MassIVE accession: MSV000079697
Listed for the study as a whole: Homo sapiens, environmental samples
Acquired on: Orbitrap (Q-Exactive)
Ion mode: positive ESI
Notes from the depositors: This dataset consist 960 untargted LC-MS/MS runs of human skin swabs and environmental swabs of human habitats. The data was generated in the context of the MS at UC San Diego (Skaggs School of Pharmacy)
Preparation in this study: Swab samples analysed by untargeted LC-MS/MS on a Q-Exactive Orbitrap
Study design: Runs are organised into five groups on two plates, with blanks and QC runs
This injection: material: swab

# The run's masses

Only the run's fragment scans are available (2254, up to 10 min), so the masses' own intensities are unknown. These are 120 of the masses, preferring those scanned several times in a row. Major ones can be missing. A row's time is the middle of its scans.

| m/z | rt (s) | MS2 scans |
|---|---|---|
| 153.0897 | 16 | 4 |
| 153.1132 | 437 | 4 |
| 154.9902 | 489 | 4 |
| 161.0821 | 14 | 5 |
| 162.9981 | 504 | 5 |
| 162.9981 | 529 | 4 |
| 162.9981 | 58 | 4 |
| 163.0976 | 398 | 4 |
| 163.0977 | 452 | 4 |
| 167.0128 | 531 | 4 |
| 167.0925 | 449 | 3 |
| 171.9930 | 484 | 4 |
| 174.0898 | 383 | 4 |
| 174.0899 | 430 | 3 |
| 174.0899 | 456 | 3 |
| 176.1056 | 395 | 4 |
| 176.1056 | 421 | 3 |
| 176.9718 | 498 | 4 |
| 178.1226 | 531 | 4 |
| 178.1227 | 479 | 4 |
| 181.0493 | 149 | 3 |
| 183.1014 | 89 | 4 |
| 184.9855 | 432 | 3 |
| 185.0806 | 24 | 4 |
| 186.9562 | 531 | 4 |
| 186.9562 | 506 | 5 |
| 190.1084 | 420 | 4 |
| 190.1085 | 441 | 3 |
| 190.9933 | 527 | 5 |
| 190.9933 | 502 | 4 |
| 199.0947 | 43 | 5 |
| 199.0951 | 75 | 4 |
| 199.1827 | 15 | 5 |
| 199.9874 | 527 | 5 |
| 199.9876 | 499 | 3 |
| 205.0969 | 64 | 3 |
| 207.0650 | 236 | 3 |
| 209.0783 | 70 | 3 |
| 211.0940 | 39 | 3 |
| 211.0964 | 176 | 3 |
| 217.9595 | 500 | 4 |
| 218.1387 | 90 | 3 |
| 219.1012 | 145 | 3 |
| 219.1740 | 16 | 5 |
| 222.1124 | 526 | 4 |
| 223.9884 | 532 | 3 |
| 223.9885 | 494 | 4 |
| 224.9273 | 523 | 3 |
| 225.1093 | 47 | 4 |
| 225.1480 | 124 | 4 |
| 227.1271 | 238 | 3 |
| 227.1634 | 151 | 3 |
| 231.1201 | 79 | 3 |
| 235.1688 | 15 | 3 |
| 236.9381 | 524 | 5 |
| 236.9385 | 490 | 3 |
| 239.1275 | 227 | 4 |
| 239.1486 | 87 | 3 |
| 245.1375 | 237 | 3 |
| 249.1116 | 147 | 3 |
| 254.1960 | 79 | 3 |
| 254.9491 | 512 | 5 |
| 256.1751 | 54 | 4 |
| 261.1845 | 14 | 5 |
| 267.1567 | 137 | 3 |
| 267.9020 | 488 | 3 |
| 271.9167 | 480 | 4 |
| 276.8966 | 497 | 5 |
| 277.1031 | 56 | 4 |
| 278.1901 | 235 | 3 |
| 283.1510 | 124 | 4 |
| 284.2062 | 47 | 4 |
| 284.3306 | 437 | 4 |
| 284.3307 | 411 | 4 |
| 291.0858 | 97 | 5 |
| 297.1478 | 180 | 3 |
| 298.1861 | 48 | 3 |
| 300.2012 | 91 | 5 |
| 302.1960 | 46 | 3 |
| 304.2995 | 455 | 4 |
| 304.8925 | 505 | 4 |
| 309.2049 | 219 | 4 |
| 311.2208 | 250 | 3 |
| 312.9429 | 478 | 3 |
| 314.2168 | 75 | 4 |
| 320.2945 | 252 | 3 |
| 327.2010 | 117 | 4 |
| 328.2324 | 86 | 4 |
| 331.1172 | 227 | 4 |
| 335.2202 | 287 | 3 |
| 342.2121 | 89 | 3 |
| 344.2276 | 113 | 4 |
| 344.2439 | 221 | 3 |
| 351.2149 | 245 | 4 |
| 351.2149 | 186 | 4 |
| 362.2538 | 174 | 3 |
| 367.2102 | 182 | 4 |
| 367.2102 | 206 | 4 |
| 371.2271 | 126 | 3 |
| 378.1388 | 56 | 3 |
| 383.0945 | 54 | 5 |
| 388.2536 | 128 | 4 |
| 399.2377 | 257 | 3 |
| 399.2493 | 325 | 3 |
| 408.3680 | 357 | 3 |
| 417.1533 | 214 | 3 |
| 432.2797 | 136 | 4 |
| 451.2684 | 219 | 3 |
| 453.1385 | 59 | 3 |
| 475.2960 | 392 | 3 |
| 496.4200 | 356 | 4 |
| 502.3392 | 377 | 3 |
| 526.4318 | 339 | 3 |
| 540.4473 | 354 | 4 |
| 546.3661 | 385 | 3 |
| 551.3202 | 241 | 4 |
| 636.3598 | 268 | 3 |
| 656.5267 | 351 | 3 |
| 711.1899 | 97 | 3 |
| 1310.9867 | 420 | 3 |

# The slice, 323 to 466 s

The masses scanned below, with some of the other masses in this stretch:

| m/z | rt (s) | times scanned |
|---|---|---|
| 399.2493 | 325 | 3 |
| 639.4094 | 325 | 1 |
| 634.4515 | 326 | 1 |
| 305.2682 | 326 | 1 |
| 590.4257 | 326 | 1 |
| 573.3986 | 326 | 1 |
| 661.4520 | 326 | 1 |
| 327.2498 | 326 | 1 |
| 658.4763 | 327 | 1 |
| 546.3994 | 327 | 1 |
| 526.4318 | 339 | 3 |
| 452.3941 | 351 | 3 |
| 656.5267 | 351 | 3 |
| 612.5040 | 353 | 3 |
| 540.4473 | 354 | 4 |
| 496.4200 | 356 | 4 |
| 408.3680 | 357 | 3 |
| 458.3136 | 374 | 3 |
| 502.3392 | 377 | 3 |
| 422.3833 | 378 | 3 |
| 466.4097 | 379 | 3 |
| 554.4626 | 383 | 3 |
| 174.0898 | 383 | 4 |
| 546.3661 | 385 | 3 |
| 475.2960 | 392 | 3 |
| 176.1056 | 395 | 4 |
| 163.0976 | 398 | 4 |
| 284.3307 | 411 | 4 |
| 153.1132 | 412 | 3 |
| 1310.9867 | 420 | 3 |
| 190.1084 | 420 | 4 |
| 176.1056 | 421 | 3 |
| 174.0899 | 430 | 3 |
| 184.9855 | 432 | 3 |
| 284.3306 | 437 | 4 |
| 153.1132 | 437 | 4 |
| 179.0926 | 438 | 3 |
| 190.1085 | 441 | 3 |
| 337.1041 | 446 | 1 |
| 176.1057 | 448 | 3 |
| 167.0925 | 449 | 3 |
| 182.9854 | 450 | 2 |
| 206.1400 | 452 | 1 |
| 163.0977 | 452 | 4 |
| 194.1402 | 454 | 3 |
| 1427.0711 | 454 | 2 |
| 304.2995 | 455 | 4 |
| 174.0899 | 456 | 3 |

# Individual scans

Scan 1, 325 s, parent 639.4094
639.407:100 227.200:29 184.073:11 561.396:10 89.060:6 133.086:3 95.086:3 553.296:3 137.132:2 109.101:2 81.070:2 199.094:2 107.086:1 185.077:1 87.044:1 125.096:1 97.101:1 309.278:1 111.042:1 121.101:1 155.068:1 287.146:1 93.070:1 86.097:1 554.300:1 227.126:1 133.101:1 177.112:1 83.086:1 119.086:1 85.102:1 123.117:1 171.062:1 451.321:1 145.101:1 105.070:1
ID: Fragments with one fitting formula: 137.132 C10H17+, 109.101 C8H13+, 107.086 C8H11+, 95.086 C7H11+, 89.060 C4H9O2+, 81.070 C6H9+.

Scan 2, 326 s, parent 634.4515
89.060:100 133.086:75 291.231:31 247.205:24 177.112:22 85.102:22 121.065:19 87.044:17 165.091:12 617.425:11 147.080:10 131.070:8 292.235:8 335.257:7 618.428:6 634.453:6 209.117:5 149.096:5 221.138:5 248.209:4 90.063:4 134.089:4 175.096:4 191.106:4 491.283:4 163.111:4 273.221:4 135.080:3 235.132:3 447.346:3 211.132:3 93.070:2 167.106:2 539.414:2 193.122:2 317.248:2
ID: Putatively Nonoxynol-9 (C33H60O10, [M+NH4]+): CCCCCCCCCc1ccc(OCCOCCOCCOCCOCCOCCOCCOCCOCCO)cc1 Isomers are not excluded. Class: Benzenoids > Phenol ethers.
Peak formulas, by exact mass: 85.102 C6H13+ | 87.044 C4H7O2+ | 89.060 C4H9O2+ | 93.070 C7H9+ | 121.065 C8H9O+ | 131.070 C6H11O3+ | 135.080 C9H11O+ | 147.080 C10H11O+ | 149.096 C10H13O+ | 163.111 C11H15O+ | 165.091 C10H13O2+ | 175.096 C8H15O4+ | 177.112 C8H17O4+ | 191.106 C12H15O2+ | 193.122 C12H17O2+ | 209.117 C12H17O3+ | 211.132 C12H19O3+ | 221.138 C10H21O5+ | 247.205 C17H27O+ | 273.221 C19H29O+ | 291.231 C19H31O2+ | 335.257 C21H35O3+ | 491.283 C24H43O10+ | 617.425 C33H61O10+ | 634.453 C33H64NO10+ precursor

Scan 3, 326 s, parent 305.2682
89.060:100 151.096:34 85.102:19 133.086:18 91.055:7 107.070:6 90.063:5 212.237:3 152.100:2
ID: [M+H]+ of C17H36O4; a weak lead is 2-[2-(2-undecoxyethoxy)ethoxy]ethanol, CCCCCCCCCCCOCCOCCOCCO or something close to it. Estimated probability 0.61. Likely class: Organooxygen compounds.
Peak formulas, by exact mass: 85.102 C6H13+ | 91.055 C7H7+ | 107.070 C4H11O3+ | 151.096 C6H15O4+

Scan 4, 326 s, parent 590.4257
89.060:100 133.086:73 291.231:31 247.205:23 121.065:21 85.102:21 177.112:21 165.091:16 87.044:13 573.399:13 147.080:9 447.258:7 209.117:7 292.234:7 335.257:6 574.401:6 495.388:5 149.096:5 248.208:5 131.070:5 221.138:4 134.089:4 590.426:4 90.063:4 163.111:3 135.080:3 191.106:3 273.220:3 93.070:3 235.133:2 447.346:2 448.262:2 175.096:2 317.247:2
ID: [M+NH4]+ of C31H56O9; a weak lead is CCCCCCCCCc1ccc(OCCOCCOCCOCCOCCOCCOCCOCCO)cc1 or something close to it. Estimated probability 0.52. Likely class: Phenol ethers.
Ranked candidates for C31H56O9 [M+NH4]+: CCCCCCCCCc1ccc(OCCOCCOCCOCCOCCOCCOCCOCCO)cc1, p=0.30 | CCCCCCC(C)(C)c1ccc(OCCOCCOCCOCCOCCOCCOCCOCCO)cc1, p=0.20 | not listed, p=0.50
Peak formulas, by exact mass: 85.102 C6H13+ | 87.044 C4H7O2+ | 121.065 C8H9O+ | 131.070 C6H11O3+ | 147.080 C10H11O+ | 149.096 C10H13O+ | 165.091 C10H13O2+ | 209.117 C12H17O3+ | 247.205 C17H27O+ | 291.231 C19H31O2+ | 447.258 C22H39O9+ | 495.388 C26H55O8+ | 573.399 C31H57O9+ | 590.426 C31H60NO9+ precursor

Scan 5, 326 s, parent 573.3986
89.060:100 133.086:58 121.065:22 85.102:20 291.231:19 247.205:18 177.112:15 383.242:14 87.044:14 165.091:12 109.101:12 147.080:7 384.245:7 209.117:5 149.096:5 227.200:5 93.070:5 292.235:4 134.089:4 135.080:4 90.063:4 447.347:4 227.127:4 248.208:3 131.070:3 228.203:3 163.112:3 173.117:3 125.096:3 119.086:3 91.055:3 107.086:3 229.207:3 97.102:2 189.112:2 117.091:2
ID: Elutes with scan 4, and together they fit one molecule, C31H56O9, as [M+NH4]+ there and [M+H]+ here. [M+H]+ of C31H56O9; a weak lead is CCCCCCCCCc1ccc(OCCOCCOCCOCCOCCOCCOCCOCCO)cc1 or something close to it. Estimated probability 0.52. Likely class: Phenol ethers.
Ranked candidates for C31H56O9 [M+H]+: CCCCCCCCCc1ccc(OCCOCCOCCOCCOCCOCCOCCOCCO)cc1, p=0.25 | CCCCCCC(C)(C)c1ccc(OCCOCCOCCOCCOCCOCCOCCOCCO)cc1, p=0.06 | CCC(C)CCC(CC)c1ccc(OCCOCCOCCOCCOCCOCCOCCOCCO)cc1, p=0.03 | not listed, p=0.66
Peak formulas, by exact mass: 85.102 C6H13+ | 87.044 C4H7O2+ | 93.070 C7H9+ | 109.101 C8H13+ | 121.065 C8H9O+ | 147.080 C10H11O+ | 149.096 C10H13O+ | 165.091 C10H13O2+ | 209.117 C12H17O3+ | 227.200 C14H27O2+ | 247.205 C17H27O+ | 291.231 C19H31O2+ | 383.242 C21H35O6+

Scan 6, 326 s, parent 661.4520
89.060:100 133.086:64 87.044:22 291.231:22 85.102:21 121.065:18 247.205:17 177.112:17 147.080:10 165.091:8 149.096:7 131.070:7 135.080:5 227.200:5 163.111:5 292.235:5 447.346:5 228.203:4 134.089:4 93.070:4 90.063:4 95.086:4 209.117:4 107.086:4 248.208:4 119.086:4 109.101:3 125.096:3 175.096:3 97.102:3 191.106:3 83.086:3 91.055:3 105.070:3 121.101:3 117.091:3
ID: [M+H]+ of C35H64O11; a weak lead is CCCCCCCCCc1ccc(OCCOCCOCCOCCOCCOCCOCCOCCOCCOCCO)cc1 or something close to it. Estimated probability 0.52. Likely class: Phenol ethers.
Ranked candidates for C35H64O11 [M+H]+: CCCCCCCCCc1ccc(OCCOCCOCCOCCOCCOCCOCCOCCOCCOCCO)cc1, p=0.28 | CC(C)C(C)CC(C)(C)c1ccc(OCCOCCOCCOCCOCCOCCOCCOCCOCCOCCO)cc1, p=0.07 | CCCCCCC(C)(C)c1ccc(OCCOCCOCCOCCOCCOCCOCCOCCOCCOCCO)cc1, p=0.03 | CCC(C)CCC(CC)c1ccc(OCCOCCOCCOCCOCCOCCOCCOCCOCCOCCO)cc1, p=0.03 | CC(C)CCCCCCc1ccc(OCCOCCOCCOCCOCCOCCOCCOCCOCCOCCO)cc1, p=0.03 | not listed, p=0.56
Peak formulas, by exact mass: 85.102 C6H13+ | 87.044 C4H7O2+ | 89.060 C4H9O2+ | 93.070 C7H9+ | 121.065 C8H9O+ | 131.070 C6H11O3+ | 135.080 C9H11O+ | 147.080 C10H11O+ | 149.096 C10H13O+ | 163.111 C11H15O+ | 165.091 C10H13O2+ | 177.112 C8H17O4+ | 227.200 C14H27O2+ | 247.205 C17H27O+ | 291.231 C19H31O2+

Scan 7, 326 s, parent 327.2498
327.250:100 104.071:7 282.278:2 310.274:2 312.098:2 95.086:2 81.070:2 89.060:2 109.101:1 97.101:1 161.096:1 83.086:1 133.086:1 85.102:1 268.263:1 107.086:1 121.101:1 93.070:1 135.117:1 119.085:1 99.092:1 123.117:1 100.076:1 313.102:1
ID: Elutes with scan 3, and together they fit one molecule, C17H36O4, as [M+H]+ there and [M+Na]+ here. The ion is then C17H36NaO4+.
Peak formulas, by exact mass: 81.070 C6H9+ | 83.086 C6H11+ | 85.102 C6H13+ | 93.070 C7H9+ | 95.086 C7H11+ | 97.101 C7H13+ | 107.086 C8H11+ | 109.101 C8H13+ | 119.085 C9H11+ | 121.101 C9H13+ | 123.117 C9H15+ | 135.117 C10H15+ | 327.250 C17H36NaO4+ precursor

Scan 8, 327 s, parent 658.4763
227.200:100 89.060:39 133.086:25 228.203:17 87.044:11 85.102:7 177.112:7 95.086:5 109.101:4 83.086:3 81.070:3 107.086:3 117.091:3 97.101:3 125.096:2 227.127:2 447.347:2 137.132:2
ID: [M+NH4]+ of C32H64O12; a weak lead is CCCCCCCCCCCC(=O)OCCOCCOCCOCCOCCOCCOCCOCCOCCOCCO or something close to it. Estimated probability 0.67. Likely class: Fatty Acyls.
Peak formulas, by exact mass: 85.102 C6H13+ | 87.044 C4H7O2+ | 89.060 C4H9O2+ | 95.086 C7H11+ | 177.112 C8H17O4+ | 227.200 C14H27O2+

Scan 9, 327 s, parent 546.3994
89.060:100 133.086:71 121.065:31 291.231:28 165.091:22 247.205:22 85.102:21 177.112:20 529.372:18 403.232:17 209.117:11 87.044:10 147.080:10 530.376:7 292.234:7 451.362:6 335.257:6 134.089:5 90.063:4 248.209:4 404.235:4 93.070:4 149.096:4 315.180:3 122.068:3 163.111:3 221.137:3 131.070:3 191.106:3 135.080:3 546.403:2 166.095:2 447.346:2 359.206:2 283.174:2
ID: [M+NH4]+ of C29H52O8; a weak lead is CCCCCCCCCc1ccc(OCCOCCOCCOCCOCCOCCOCCO)cc1 or something close to it. Estimated probability 0.52. Likely class: Benzene and substituted derivatives.
Ranked candidates for C29H52O8 [M+NH4]+: CCCCCCCCCc1ccc(OCCOCCOCCOCCOCCOCCOCCO)cc1, p=0.22 | CCCCCCC(C)(C)c1ccc(OCCOCCOCCOCCOCCOCCOCCO)cc1, p=0.18 | not listed, p=0.60
Peak formulas, by exact mass: 85.102 C6H13+ | 87.044 C4H7O2+ | 121.065 C8H9O+ | 147.080 C10H11O+ | 165.091 C10H13O2+ | 209.117 C12H17O3+ | 247.205 C17H27O+ | 291.231 C19H31O2+ | 403.232 C20H35O8+ | 451.362 C24H51O7+ | 529.372 C29H53O8+ | 546.403 C29H56NO8+ precursor

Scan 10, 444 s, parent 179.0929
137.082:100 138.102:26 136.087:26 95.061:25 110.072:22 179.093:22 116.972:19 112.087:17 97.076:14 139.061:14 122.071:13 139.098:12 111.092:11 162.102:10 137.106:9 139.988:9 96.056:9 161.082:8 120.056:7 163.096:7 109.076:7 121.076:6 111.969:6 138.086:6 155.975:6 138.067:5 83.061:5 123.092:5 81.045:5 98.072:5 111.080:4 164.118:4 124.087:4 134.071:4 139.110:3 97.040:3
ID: C8H11N4O+; most likely C8H10N4O as [M+H]+. No structure assigned. Estimated probability 0.83.
Peak formulas, by exact mass: 81.045 C4H5N2+ | 83.061 C4H7N2+ | 95.061 C5H7N2+ | 96.056 C4H6N3+ | 97.076 C5H9N2+ | 98.072 C4H8N3+ | 109.076 C6H9N2+ | 110.072 C5H8N3+ | 111.092 C6H11N2+ | 112.087 C5H10N3+ | 120.056 C6H6N3+ | 121.076 C7H9N2+ | 122.071 C6H8N3+ | 123.092 C7H11N2+ | 124.087 C6H10N3+ | 136.087 C7H10N3+ | 137.082 C6H9N4+ | 139.061 C5H7N4O+ | 161.082 C8H9N4+ | 179.093 C8H11N4O+ precursor

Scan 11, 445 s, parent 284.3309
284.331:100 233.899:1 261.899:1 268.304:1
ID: Ion formula C19H42N+; adduct and structure open. A better scan would help confirm this.

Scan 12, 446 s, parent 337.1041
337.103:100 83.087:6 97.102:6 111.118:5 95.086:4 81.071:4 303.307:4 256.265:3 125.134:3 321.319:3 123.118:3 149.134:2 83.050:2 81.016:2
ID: Best ion formula, uncertain: C18H18NaO5+. A better scan would help confirm this.

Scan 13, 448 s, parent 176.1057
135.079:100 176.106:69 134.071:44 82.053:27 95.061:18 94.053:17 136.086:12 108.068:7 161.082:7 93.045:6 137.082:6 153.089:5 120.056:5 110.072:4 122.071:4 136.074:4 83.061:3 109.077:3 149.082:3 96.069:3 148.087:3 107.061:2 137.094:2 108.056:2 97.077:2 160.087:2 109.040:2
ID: Fragments with one fitting formula: 161.082 C8H9N4+, 137.082 C6H9N4+, 134.071 C7H8N3+.

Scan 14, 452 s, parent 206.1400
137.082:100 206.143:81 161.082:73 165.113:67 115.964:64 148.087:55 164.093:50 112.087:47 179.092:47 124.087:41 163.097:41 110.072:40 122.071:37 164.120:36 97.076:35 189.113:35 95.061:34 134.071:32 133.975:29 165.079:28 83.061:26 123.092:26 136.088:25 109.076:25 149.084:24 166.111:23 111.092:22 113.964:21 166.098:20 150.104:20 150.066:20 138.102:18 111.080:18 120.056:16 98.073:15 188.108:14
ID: Precursor loses NH3 to 189.113, C3H6 to 164.093, C2H7N to 161.082. Ranked ion formulas (unconfirmed): C10H16N5+, score 0.88. Under C10H16N5+: fragment formulas: 189.113 C10H13N4+, 165.113 C8H13N4+, 164.093 C7H10N5+, 163.097 C8H11N4+, 161.082 C8H9N4+, 148.087 C8H10N3+, 138.102 C7H12N3+, 137.082 C6H9N4+, 134.071 C7H8N3+, 124.087 C6H10N3+, 123.092 C7H11N2+, 122.071 C6H8N3+, 120.056 C6H6N3+, 112.087 C5H10N3+, 111.092 C6H11N2+, 110.072 C5H8N3+, 109.076 C6H9N2+, 97.076 C5H9N2+, 95.061 C5H7N2+, 83.061 C4H7N2+.

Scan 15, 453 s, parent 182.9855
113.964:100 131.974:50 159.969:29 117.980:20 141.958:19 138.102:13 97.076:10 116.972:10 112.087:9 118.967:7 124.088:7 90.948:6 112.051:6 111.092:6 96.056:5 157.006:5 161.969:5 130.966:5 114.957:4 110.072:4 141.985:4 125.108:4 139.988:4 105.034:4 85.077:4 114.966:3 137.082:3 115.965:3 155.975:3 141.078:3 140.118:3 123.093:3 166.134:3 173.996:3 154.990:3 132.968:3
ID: Likely inorganic or metal-containing ion. Estimated probability 0.80.

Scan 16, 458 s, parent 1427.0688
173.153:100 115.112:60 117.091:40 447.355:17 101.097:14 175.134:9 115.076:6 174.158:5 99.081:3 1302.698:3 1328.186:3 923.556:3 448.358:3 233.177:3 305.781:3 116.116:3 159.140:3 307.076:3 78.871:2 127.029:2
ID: Fragments with one fitting formula: 173.153 C10H21O2+, 117.091 C6H13O2+, 115.112 C7H15O+.

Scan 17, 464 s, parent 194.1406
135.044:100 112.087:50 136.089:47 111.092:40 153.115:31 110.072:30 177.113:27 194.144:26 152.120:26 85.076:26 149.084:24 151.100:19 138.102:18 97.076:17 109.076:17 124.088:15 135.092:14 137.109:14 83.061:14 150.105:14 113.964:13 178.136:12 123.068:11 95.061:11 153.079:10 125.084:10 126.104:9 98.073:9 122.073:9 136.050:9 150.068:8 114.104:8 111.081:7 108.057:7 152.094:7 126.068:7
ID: Ion formula C9H16N5+; adduct and structure open. A better scan would help confirm this.

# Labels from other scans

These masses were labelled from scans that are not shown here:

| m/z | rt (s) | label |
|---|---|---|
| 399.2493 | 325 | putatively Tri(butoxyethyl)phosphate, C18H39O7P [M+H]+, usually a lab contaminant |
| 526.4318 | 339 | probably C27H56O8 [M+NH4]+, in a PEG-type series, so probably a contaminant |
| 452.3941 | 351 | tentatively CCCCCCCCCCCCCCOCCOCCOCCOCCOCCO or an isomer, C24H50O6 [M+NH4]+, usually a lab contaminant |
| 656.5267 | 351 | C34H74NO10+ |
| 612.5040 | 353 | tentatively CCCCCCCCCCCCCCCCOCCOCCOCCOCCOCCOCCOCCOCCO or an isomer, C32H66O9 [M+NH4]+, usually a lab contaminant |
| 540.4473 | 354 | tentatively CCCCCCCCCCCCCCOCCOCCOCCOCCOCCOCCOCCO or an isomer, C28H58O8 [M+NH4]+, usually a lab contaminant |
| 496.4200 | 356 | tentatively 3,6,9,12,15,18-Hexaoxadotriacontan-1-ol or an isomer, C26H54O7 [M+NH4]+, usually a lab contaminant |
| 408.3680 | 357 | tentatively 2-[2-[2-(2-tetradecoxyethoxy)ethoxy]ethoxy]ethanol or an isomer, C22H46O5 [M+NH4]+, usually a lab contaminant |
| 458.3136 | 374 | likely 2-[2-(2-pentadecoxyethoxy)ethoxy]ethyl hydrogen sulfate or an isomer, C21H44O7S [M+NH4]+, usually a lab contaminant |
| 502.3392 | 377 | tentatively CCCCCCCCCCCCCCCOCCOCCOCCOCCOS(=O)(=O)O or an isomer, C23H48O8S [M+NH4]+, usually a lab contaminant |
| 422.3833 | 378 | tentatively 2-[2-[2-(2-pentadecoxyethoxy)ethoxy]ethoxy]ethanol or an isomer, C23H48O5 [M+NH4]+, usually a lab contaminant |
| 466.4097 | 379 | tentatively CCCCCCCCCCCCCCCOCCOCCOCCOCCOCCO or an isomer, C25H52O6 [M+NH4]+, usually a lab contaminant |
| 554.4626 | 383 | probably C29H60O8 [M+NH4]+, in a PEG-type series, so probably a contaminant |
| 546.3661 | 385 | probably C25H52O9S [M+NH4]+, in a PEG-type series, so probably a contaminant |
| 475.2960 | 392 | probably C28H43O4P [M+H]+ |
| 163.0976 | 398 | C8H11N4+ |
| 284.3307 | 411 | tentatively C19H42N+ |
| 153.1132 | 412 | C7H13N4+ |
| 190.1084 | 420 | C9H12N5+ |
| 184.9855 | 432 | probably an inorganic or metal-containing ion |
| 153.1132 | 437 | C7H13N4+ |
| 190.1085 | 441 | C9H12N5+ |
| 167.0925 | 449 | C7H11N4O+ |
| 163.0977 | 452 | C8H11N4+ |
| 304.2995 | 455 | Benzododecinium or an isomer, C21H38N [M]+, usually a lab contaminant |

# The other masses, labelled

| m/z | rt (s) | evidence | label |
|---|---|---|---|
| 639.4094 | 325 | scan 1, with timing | probably [M+Na]+ of the molecule that gives 634.4515 (putatively Nonoxynol-9), usually a lab contaminant |
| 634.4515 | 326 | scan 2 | putatively Nonoxynol-9, C33H60O10 [M+NH4]+, usually a lab contaminant |
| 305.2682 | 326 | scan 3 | tentatively 2-[2-(2-undecoxyethoxy)ethoxy]ethanol or an isomer, C17H36O4 [M+H]+, usually a lab contaminant |
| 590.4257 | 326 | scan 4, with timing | probably [M+NH4]+ of the molecule that gives 573.3986 (tentatively CCCCCCCCCc1ccc(OCCOCCOCCOCCOCCOCCOCCOCCO)cc1 or an isomer), usually a lab contaminant |
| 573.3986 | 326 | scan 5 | tentatively CCCCCCCCCc1ccc(OCCOCCOCCOCCOCCOCCOCCOCCO)cc1 or an isomer, C31H56O9 [M+H]+, usually a lab contaminant |
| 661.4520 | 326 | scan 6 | tentatively CCCCCCCCCc1ccc(OCCOCCOCCOCCOCCOCCOCCOCCOCCOCCO)cc1 or an isomer, C35H64O11 [M+H]+, usually a lab contaminant |
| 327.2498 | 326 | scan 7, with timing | probably [M+Na]+ of the molecule that gives 305.2682 (tentatively 2-[2-(2-undecoxyethoxy)ethoxy]ethanol or an isomer), usually a lab contaminant |
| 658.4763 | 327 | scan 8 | tentatively CCCCCCCCCCCC(=O)OCCOCCOCCOCCOCCOCCOCCOCCOCCOCCO or an isomer, C32H64O12 [M+NH4]+, usually a lab contaminant |
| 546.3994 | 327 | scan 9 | tentatively CCCCCCCCCc1ccc(OCCOCCOCCOCCOCCOCCOCCO)cc1 or an isomer, C29H52O8 [M+NH4]+, usually a lab contaminant |
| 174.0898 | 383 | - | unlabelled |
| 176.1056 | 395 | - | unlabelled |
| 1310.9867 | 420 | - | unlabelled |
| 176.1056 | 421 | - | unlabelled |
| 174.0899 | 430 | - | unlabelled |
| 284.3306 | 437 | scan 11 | probably C19H42N+ |
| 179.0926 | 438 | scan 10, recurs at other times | probably C8H10N4O [M+H]+ (perhaps background, or a peak's tail) |
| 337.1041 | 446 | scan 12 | tentatively C18H18NaO5+ |
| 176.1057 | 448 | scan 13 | unlabelled |
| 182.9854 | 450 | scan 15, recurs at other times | probably an inorganic or metal-containing ion (perhaps background, or a peak's tail) |
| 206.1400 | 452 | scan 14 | unlabelled |
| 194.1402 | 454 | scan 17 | probably C9H16N5+ |
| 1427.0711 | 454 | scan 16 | unlabelled |
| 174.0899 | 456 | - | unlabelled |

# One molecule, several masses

- At 326 s, 2 masses probably come from one molecule, putatively Nonoxynol-9 (C33H60O10), usually a lab contaminant: 634.4515 [M+NH4]+ and 639.4094 [M+Na]+.
- At 326 s, 2 masses probably come from one molecule, tentatively 2-[2-(2-undecoxyethoxy)ethoxy]ethanol or an isomer (C17H36O4), usually a lab contaminant: 305.2682 [M+H]+ and 327.2498 [M+Na]+.
- At 326 s, 2 masses probably come from one molecule, tentatively CCCCCCCCCc1ccc(OCCOCCOCCOCCOCCOCCOCCOCCO)cc1 or an isomer (C31H56O9), usually a lab contaminant: 573.3986 [M+H]+ and 590.4257 [M+NH4]+.